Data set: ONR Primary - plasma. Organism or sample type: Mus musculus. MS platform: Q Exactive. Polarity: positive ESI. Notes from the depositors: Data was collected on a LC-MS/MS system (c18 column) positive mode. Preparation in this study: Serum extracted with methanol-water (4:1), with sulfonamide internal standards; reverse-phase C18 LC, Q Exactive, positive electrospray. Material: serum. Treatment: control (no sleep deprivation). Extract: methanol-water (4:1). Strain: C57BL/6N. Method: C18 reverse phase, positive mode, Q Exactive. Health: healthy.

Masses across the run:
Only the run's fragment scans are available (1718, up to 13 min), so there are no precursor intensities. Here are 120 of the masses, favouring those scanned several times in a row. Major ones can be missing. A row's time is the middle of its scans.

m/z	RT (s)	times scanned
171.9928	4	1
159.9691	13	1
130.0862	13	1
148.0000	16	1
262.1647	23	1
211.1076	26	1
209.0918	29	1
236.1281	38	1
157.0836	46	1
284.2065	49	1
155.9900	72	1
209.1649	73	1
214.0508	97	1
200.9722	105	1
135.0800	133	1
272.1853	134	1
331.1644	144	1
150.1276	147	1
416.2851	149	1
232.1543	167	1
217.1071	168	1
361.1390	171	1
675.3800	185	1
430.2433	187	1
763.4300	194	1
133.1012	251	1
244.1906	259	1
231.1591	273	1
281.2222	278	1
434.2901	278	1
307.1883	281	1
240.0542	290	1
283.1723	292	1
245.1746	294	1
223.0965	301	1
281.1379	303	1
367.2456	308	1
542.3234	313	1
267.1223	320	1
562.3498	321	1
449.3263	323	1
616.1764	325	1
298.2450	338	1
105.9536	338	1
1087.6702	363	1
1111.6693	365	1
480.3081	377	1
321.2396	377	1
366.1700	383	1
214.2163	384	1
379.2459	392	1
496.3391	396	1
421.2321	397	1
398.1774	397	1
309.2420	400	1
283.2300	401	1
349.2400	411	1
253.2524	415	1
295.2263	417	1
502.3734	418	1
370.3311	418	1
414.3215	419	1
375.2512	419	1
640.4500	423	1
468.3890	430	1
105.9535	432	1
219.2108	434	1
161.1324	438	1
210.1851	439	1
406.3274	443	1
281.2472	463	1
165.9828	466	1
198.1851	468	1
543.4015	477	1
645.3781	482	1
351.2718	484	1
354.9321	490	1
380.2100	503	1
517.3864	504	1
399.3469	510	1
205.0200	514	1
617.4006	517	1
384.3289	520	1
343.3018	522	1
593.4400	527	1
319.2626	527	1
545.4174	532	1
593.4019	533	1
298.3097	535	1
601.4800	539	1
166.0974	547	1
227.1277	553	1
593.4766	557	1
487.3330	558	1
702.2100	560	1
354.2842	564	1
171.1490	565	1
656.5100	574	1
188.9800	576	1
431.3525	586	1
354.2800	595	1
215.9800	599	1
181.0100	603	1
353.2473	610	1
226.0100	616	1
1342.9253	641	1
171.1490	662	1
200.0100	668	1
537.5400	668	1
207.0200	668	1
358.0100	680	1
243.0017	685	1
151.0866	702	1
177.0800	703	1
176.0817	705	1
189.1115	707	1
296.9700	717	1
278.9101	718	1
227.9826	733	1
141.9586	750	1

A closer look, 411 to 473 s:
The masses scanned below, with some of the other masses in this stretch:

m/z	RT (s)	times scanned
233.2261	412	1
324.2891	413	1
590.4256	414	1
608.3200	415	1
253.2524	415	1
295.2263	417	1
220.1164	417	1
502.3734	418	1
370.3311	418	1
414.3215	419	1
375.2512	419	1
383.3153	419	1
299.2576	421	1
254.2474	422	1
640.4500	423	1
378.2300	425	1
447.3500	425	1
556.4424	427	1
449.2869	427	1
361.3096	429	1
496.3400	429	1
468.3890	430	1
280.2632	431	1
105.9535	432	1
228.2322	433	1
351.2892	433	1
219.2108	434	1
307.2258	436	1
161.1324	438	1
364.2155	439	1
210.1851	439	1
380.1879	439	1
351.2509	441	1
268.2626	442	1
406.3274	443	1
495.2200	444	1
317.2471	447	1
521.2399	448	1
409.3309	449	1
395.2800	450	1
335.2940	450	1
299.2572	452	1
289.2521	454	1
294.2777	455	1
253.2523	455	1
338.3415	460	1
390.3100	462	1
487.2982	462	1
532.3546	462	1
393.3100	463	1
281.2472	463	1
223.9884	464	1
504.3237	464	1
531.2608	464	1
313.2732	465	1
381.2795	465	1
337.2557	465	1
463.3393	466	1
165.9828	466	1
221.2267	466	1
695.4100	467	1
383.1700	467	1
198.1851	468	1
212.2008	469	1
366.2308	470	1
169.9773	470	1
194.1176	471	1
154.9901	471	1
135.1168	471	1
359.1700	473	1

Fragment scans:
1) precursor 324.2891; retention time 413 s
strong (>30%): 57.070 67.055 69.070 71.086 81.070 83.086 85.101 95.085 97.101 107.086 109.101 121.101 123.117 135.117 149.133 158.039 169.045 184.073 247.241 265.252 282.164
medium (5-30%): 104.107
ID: Best formula C20H37NO2 as [M+H]+; not identified further.
Peak formulas, by exact mass: 57.070 C4H9+ | 67.055 C5H7+ | 69.070 C5H9+ | 71.086 C5H11+ | 81.070 C6H9+ | 83.086 C6H11+ | 85.101 C6H13+ | 95.085 C7H11+ | 97.101 C7H13+ | 104.107 C5H14NO+ | 107.086 C8H11+ | 109.101 C8H13+ | 121.101 C9H13+ | 123.117 C9H15+ | 135.117 C10H15+ | 149.133 C11H17+ | 247.241 C18H31+ (C2H7NO2 lost) | 265.252 C18H33O+ (C2H5NO lost)

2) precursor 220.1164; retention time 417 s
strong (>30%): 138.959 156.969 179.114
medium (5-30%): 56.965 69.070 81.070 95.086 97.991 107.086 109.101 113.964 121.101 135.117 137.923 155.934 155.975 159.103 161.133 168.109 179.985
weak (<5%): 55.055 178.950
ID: Low-mass fragments fit 161.133 C12H17+, 135.117 C10H15+, 121.101 C9H13+, 109.101 C8H13+, 107.086 C8H11+, 95.086 C7H11+, 81.070 C6H9+, 69.070 C5H9+.

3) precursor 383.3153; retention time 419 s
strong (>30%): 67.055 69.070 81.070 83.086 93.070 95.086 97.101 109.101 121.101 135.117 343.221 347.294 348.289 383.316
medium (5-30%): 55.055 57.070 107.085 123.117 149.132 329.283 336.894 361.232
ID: Composition C23H43O4+; not identified further. Confidence 0.99.
Possible structures for C23H44O5 [M+H-H2O]+ (probability): 12-hydroxytricosanedioic acid, O=C(O)CCCCCCCCCCC(O)CCCCCCCCCCC(=O)O: 4% | something else: 96%
Peak formulas, by exact mass: 55.055 C4H7+ | 57.070 C4H9+ | 67.055 C5H7+ | 69.070 C5H9+ | 81.070 C6H9+ | 83.086 C6H11+ | 93.070 C7H9+ | 95.086 C7H11+ | 97.101 C7H13+ | 107.085 C8H11+ | 109.101 C8H13+ | 121.101 C9H13+ | 123.117 C9H15+ | 135.117 C10H15+ | 149.132 C11H17+ | 329.283 C23H37O+ (3 H2O lost) | 347.294 C23H39O2+ (2 H2O lost) | 383.316 C23H43O4+ (precursor)

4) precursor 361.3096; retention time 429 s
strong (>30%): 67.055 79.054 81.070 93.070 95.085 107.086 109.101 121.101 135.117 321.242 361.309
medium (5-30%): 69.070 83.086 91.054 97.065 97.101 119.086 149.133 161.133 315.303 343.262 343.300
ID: Composition C24H41O2+; not identified further. Confidence 1.00. Likely class: Fatty Acyls.
Peak formulas, by exact mass: 67.055 C5H7+ | 69.070 C5H9+ | 79.054 C6H7+ | 81.070 C6H9+ | 83.086 C6H11+ | 91.054 C7H7+ | 93.070 C7H9+ | 95.085 C7H11+ | 97.065 C6H9O+ | 97.101 C7H13+ | 107.086 C8H11+ | 109.101 C8H13+ | 119.086 C9H11+ | 121.101 C9H13+ | 135.117 C10H15+ | 149.133 C11H17+ | 161.133 C12H17+ | 343.300 C24H39O+ (H2O lost) | 361.309 C24H41O2+ (precursor)

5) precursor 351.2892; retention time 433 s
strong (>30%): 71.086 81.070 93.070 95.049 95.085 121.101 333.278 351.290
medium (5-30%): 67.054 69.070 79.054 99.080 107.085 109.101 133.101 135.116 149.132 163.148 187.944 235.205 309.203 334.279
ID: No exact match. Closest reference: FA 18:3;O ([M+H]+ 295.2268), shifted by +56.0626 (+C4H8). Likely C22H38O3, observed as [M+H]+. Treat the relationship as a lead only.
Peak formulas, by exact mass: 67.054 C5H7+ | 69.070 C5H9+ | 71.086 C5H11+ | 79.054 C6H7+ | 81.070 C6H9+ | 93.070 C7H9+ | 95.049 C6H7O+ | 95.085 C7H11+ | 99.080 C6H11O+ | 107.085 C8H11+ | 109.101 C8H13+ | 121.101 C9H13+ | 133.101 C10H13+ | 135.116 C10H15+ | 149.132 C11H17+ | 163.148 C12H19+ | 235.205 C16H27O+ | 333.278 C22H37O2+ (H2O lost) | 351.290 C22H39O3+ (precursor)

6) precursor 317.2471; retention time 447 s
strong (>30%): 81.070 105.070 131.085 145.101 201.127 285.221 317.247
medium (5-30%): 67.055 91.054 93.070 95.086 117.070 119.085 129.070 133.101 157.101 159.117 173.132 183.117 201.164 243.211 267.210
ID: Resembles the [M+H-H2O]+ spectrum of FA 20:4;O (m/z 303.2319); the precursor differs by +CH2. Ion formula C21H33O2+. Probably one more CH2 (methylated form or homolog); the site is not known. Treat the relationship as a lead only.
Peak formulas, by exact mass: 67.055 C5H7+ | 81.070 C6H9+ | 91.054 C7H7+ | 93.070 C7H9+ | 95.086 C7H11+ | 105.070 C8H9+ | 117.070 C9H9+ | 119.085 C9H11+ | 129.070 C10H9+ | 131.085 C10H11+ | 133.101 C10H13+ | 145.101 C11H13+ | 157.101 C12H13+ | 159.117 C12H15+ | 173.132 C13H17+ | 201.127 C14H17O+ | 201.164 C15H21+ | 243.211 C18H27+ (C3H6O2 lost) | 267.210 C20H27+ | 285.221 C20H29O+ (CH4O lost) | 317.247 C21H33O2+ (precursor)

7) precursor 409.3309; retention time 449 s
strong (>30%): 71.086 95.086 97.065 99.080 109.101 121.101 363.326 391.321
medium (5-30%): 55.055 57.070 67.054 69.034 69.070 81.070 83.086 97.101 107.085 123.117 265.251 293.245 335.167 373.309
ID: Composition C25H45O4+; not identified further. Confidence 0.99.
Peak formulas, by exact mass: 55.055 C4H7+ | 57.070 C4H9+ | 67.054 C5H7+ | 69.034 C4H5O+ | 69.070 C5H9+ | 71.086 C5H11+ | 81.070 C6H9+ | 83.086 C6H11+ | 95.086 C7H11+ | 97.065 C6H9O+ | 97.101 C7H13+ | 99.080 C6H11O+ | 107.085 C8H11+ | 109.101 C8H13+ | 121.101 C9H13+ | 123.117 C9H15+ | 265.251 C18H33O+ | 363.326 C24H43O2+ (CH2O2 lost) | 373.309 C25H41O2+ (2 H2O lost) | 391.321 C25H43O3+ (H2O lost)

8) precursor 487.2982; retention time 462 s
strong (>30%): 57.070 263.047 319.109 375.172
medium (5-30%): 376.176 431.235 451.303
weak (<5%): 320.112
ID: [M+H]+ of C29H43O4P; best candidate, uncertain: CC(C)(C)c1cc2c(c(C(C)(C)C)c1)OP(=O)(O)Oc1c(cc(C(C)(C)C)cc1C(C)(C)C)C2. Confidence 0.53. Likely class: Organic phosphoric acids and derivatives.
Possible structures for C29H43O4P [M+H]+ (probability): CC(C)(C)c1cc2c(c(C(C)(C)C)c1)OP(=O)(O)Oc1c(cc(C(C)(C)C)cc1C(C)(C)C)C2: 53% | CC(C)(C)c1ccc2c(C(C)(C)C)c1Cc1c(C(C)(C)C)ccc(c1C(C)(C)C)OP(=O)(O)O2: 4% | COP1(=O)Oc2c(cc(C(C)(C)C)cc2C(C)(C)C)-c2cc(C(C)(C)C)cc(C(C)(C)C)c2O1: 4% | CC(C)(C)c1cc2c(c(C(C)(C)C)c1)Cc1c(cc(C(C)(C)C)cc1C(C)(C)C)OP(=O)(O)O2: 4% | something else: 35%
Peak formulas, by exact mass: 57.070 C4H9+ | 263.047 C13H12O4P+ | 319.109 C17H20O4P+ | 375.172 C21H28O4P+ | 431.235 C25H36O4P+ (C4H8 lost)

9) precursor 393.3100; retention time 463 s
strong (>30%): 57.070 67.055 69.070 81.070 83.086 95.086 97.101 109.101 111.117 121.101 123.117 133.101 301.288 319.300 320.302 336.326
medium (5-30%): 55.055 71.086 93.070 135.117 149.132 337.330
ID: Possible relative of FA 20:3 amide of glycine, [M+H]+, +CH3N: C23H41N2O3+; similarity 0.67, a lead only. Candidate ion formulas, none certain: C23H41N2O3+ 0.41. Low-mass fragments fit 149.132 C11H17+, 135.117 C10H15+, 133.101 C10H13+, 123.117 C9H15+, 121.101 C9H13+, 111.117 C8H15+, 109.101 C8H13+, 97.101 C7H13+, 95.086 C7H11+, 93.070 C7H9+, 83.086 C6H11+, 81.070 C6H9+, 71.086 C5H11+, 69.070 C5H9+, 67.055 C5H7+, 57.070 C4H9+, 55.055 C4H7+.

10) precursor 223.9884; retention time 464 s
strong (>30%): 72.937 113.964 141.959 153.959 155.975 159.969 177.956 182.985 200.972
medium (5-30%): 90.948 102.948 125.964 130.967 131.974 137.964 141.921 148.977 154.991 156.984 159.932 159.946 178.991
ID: Reads as inorganic or metal-containing ion. Confidence 0.80.

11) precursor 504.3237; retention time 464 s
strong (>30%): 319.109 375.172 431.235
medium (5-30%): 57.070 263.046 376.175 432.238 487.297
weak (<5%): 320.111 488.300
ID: Appears at about the same time as scan 8, and the two masses fit one molecule, C29H43O4P, as [M+H]+ there and [M+NH4]+ here. [M+NH4]+ of C29H43O4P; best candidate, uncertain: CC(C)(C)c1cc2c(c(C(C)(C)C)c1)OP(=O)(O)Oc1c(cc(C(C)(C)C)cc1C(C)(C)C)C2. Confidence 0.62.
Possible structures for C29H43O4P [M+NH4]+ (probability): CC(C)(C)c1cc2c(c(C(C)(C)C)c1)OP(=O)(O)Oc1c(cc(C(C)(C)C)cc1C(C)(C)C)C2: 62% | something else: 38%
Peak formulas, by exact mass: 57.070 C4H9+ | 263.046 C13H12O4P+ | 319.109 C17H20O4P+ | 375.172 C21H28O4P+ | 431.235 C25H36O4P+ (C4H11N lost) | 487.297 C29H44O4P+ (NH3 lost)

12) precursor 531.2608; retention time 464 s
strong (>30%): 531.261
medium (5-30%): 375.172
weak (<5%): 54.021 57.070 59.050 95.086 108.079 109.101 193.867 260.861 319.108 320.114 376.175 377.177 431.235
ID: Appears at about the same time as scan 8, and together they fit one molecule, C29H43O4P, as [M+H]+ there and [M+2Na-H]+ here. From this scan alone: Low-mass fragments fit 109.101 C8H13+, 95.086 C7H11+, 59.050 C3H7O+, 57.070 C4H9+.

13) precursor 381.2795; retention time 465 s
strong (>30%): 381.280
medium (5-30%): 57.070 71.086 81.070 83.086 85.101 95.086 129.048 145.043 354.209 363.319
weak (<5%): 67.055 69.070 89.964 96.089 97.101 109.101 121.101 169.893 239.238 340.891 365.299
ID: Low-mass fragments fit 121.101 C9H13+, 109.101 C8H13+, 97.101 C7H13+, 95.086 C7H11+, 85.101 C6H13+, 83.086 C6H11+, 81.070 C6H9+, 71.086 C5H11+, 69.070 C5H9+, 67.055 C5H7+, 57.070 C4H9+.

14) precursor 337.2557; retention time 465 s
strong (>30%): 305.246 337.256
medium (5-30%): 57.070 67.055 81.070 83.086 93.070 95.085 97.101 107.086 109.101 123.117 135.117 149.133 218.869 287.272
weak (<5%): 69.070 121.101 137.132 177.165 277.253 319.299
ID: Low-mass fragments fit 149.133 C11H17+, 137.132 C10H17+, 135.117 C10H15+, 123.117 C9H15+, 121.101 C9H13+, 109.101 C8H13+, 107.086 C8H11+, 97.101 C7H13+, 95.085 C7H11+, 93.070 C7H9+, 83.086 C6H11+, 81.070 C6H9+, 69.070 C5H9+, 67.055 C5H7+, 57.070 C4H9+.

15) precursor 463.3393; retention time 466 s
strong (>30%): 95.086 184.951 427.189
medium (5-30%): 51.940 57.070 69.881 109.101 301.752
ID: Low-mass fragments fit 109.101 C8H13+, 95.086 C7H11+, 57.070 C4H9+.

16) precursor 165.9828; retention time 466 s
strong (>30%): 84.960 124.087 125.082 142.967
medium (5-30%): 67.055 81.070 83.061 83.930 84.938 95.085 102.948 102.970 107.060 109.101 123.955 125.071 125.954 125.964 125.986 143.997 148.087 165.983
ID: Reads as inorganic or metal-containing ion. A better scan would help confirm this. Confidence 0.78.

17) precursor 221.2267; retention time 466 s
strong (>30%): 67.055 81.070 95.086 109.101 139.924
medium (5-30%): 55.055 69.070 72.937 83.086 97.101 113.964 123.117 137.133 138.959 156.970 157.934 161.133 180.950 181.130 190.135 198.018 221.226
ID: Composition C16H29+; not identified further. Confidence 0.95.
Peak formulas, by exact mass: 55.055 C4H7+ | 67.055 C5H7+ | 69.070 C5H9+ | 81.070 C6H9+ | 83.086 C6H11+ | 95.086 C7H11+ | 97.101 C7H13+ | 109.101 C8H13+ | 123.117 C9H15+ (C7H14 lost) | 137.133 C10H17+ (C6H12 lost) | 221.226 C16H29+ (precursor)

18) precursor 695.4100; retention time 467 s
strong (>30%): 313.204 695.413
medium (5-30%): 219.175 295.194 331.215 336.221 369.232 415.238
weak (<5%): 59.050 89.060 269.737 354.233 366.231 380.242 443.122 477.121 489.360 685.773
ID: Ion formula probably C39H60NaO9+. Another ion of the same compound would help confirm this. Some main peaks are unassigned, so the spectrum may be mixed.

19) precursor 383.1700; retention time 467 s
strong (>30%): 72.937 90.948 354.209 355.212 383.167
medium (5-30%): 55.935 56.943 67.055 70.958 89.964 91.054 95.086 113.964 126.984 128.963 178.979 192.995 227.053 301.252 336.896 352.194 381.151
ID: Reads as iron adduct ion (FeC13H33N3O6+). A better scan would help confirm this. Confidence 0.81.

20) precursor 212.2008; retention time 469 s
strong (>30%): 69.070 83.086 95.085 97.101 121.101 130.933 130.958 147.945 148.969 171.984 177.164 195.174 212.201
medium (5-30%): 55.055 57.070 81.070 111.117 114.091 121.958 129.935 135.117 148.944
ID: Composition C13H26NO+; not identified further. A better scan would help confirm this. Confidence 0.98.
Peak formulas, by exact mass: 55.055 C4H7+ | 57.070 C4H9+ | 69.070 C5H9+ | 81.070 C6H9+ | 83.086 C6H11+ | 95.085 C7H11+ | 97.101 C7H13+ | 111.117 C8H15+ | 114.091 C6H12NO+ (C7H14 lost) | 135.117 C10H15+ | 177.164 C13H21+ (H2O + NH3 lost) | 195.174 C13H23O+ (NH3 lost) | 212.201 C13H26NO+ (precursor)

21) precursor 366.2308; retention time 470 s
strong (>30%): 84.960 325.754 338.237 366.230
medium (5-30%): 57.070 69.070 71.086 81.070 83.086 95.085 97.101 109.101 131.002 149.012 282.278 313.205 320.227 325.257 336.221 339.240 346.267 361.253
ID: Mass differences fit CO to 338.237, CH2O to 336.221. Low-mass fragments fit 109.101 C8H13+, 97.101 C7H13+, 95.085 C7H11+, 83.086 C6H11+, 81.070 C6H9+, 71.086 C5H11+, 69.070 C5H9+, 57.070 C4H9+.

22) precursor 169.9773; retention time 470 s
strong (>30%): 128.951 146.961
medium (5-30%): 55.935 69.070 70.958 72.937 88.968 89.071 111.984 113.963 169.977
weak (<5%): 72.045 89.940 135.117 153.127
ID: Reads as inorganic or metal-containing ion. Confidence 0.80.

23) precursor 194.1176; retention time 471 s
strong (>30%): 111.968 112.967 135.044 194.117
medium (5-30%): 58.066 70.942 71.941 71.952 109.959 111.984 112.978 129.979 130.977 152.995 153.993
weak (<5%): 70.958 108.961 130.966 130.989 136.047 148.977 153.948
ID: [M]+ of C11H16NO2; best candidate, uncertain: (4-carboxyphenyl)methyl-trimethylazanium, C[N+](C)(C)Cc1ccc(C(=O)O)cc1.

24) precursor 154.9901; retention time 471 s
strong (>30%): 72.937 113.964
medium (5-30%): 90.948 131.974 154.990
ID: Reads as inorganic or metal-containing ion. Confidence 0.80.

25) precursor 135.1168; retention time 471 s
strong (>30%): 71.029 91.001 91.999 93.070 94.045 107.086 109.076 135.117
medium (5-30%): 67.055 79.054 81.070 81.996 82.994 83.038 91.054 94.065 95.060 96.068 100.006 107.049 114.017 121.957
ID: Composition C10H15+; not identified further. Possibly formed in the source.

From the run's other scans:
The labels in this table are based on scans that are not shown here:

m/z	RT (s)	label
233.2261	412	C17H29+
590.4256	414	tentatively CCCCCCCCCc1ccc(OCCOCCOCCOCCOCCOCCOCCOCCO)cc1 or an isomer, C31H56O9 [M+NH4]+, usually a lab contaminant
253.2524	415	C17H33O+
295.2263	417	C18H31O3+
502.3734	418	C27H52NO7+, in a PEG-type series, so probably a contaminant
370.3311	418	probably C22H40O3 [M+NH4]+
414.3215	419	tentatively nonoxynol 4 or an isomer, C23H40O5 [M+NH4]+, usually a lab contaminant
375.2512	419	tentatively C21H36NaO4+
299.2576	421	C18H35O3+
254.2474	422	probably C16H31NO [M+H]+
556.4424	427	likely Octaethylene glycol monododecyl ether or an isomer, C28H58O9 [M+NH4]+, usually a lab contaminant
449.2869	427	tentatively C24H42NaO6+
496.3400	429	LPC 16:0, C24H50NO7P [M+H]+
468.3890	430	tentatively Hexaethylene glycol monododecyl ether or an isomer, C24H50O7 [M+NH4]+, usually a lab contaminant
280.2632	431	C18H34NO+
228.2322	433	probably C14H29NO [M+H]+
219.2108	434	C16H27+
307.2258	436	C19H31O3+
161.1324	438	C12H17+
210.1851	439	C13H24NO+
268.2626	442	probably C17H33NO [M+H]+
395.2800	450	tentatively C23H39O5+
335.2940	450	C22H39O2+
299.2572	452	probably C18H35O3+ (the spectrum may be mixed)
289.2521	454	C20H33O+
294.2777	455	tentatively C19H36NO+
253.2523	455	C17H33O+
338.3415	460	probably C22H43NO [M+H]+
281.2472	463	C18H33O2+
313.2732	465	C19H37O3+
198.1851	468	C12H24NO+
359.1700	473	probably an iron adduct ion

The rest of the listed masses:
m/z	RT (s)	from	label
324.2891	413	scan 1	probably C20H37NO2 [M+H]+
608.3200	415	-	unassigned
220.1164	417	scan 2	unassigned
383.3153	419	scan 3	C23H43O4+
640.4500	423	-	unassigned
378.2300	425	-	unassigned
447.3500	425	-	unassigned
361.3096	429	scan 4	C24H41O2+
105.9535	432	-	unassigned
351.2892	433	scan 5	probably C22H38O3 [M+H]+
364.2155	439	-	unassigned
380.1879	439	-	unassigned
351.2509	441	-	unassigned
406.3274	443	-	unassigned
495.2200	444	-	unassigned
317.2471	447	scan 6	C21H33O2+
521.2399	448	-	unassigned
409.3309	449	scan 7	C25H45O4+
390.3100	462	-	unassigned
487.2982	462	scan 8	tentatively CC(C)(C)c1cc2c(c(C(C)(C)C)c1)OP(=O)(O)Oc1c(cc(C(C)(C)C)cc1C(C)(C)C)C2, C29H43O4P [M+H]+, usually a lab contaminant
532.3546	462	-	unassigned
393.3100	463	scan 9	unassigned
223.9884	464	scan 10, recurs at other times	probably an inorganic or metal-containing ion (perhaps background, or a peak's tail)
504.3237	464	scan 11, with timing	probably [M+NH4]+ of the molecule that gives 487.2982 (C29H43O4P), usually a lab contaminant
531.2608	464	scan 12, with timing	probably [M+2Na-H]+ of the molecule that gives 487.2982 (C29H43O4P), usually a lab contaminant
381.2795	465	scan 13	unassigned
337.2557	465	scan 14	unassigned
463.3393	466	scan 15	unassigned
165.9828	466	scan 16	probably an inorganic or metal-containing ion
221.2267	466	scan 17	C16H29+
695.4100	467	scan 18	tentatively C39H60NaO9+ (the spectrum may be mixed)
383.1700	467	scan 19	probably an iron adduct ion
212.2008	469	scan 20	probably C13H26NO+
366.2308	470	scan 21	unassigned
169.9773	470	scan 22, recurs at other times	probably an inorganic or metal-containing ion (perhaps background, or a peak's tail)
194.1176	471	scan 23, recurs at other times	tentatively (4-carboxyphenyl)methyl-trimethylazanium, C11H16NO2 [M]+, usually a lab contaminant (perhaps background, or a peak's tail)
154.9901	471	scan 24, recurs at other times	probably an inorganic or metal-containing ion (perhaps background, or a peak's tail)
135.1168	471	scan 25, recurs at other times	probably C10H15+ (perhaps background, or a peak's tail)

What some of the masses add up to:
- At 462 s, 3 masses probably come from one molecule, tentatively CC(C)(C)c1cc2c(c(C(C)(C)C)c1)OP(=O)(O)Oc1c(cc(C(C)(C)C)cc1C(C)(C)C)C2 (C29H43O4P), usually a lab contaminant: 487.2982 [M+H]+, 504.3237 [M+NH4]+ and 531.2608 [M+2Na-H]+.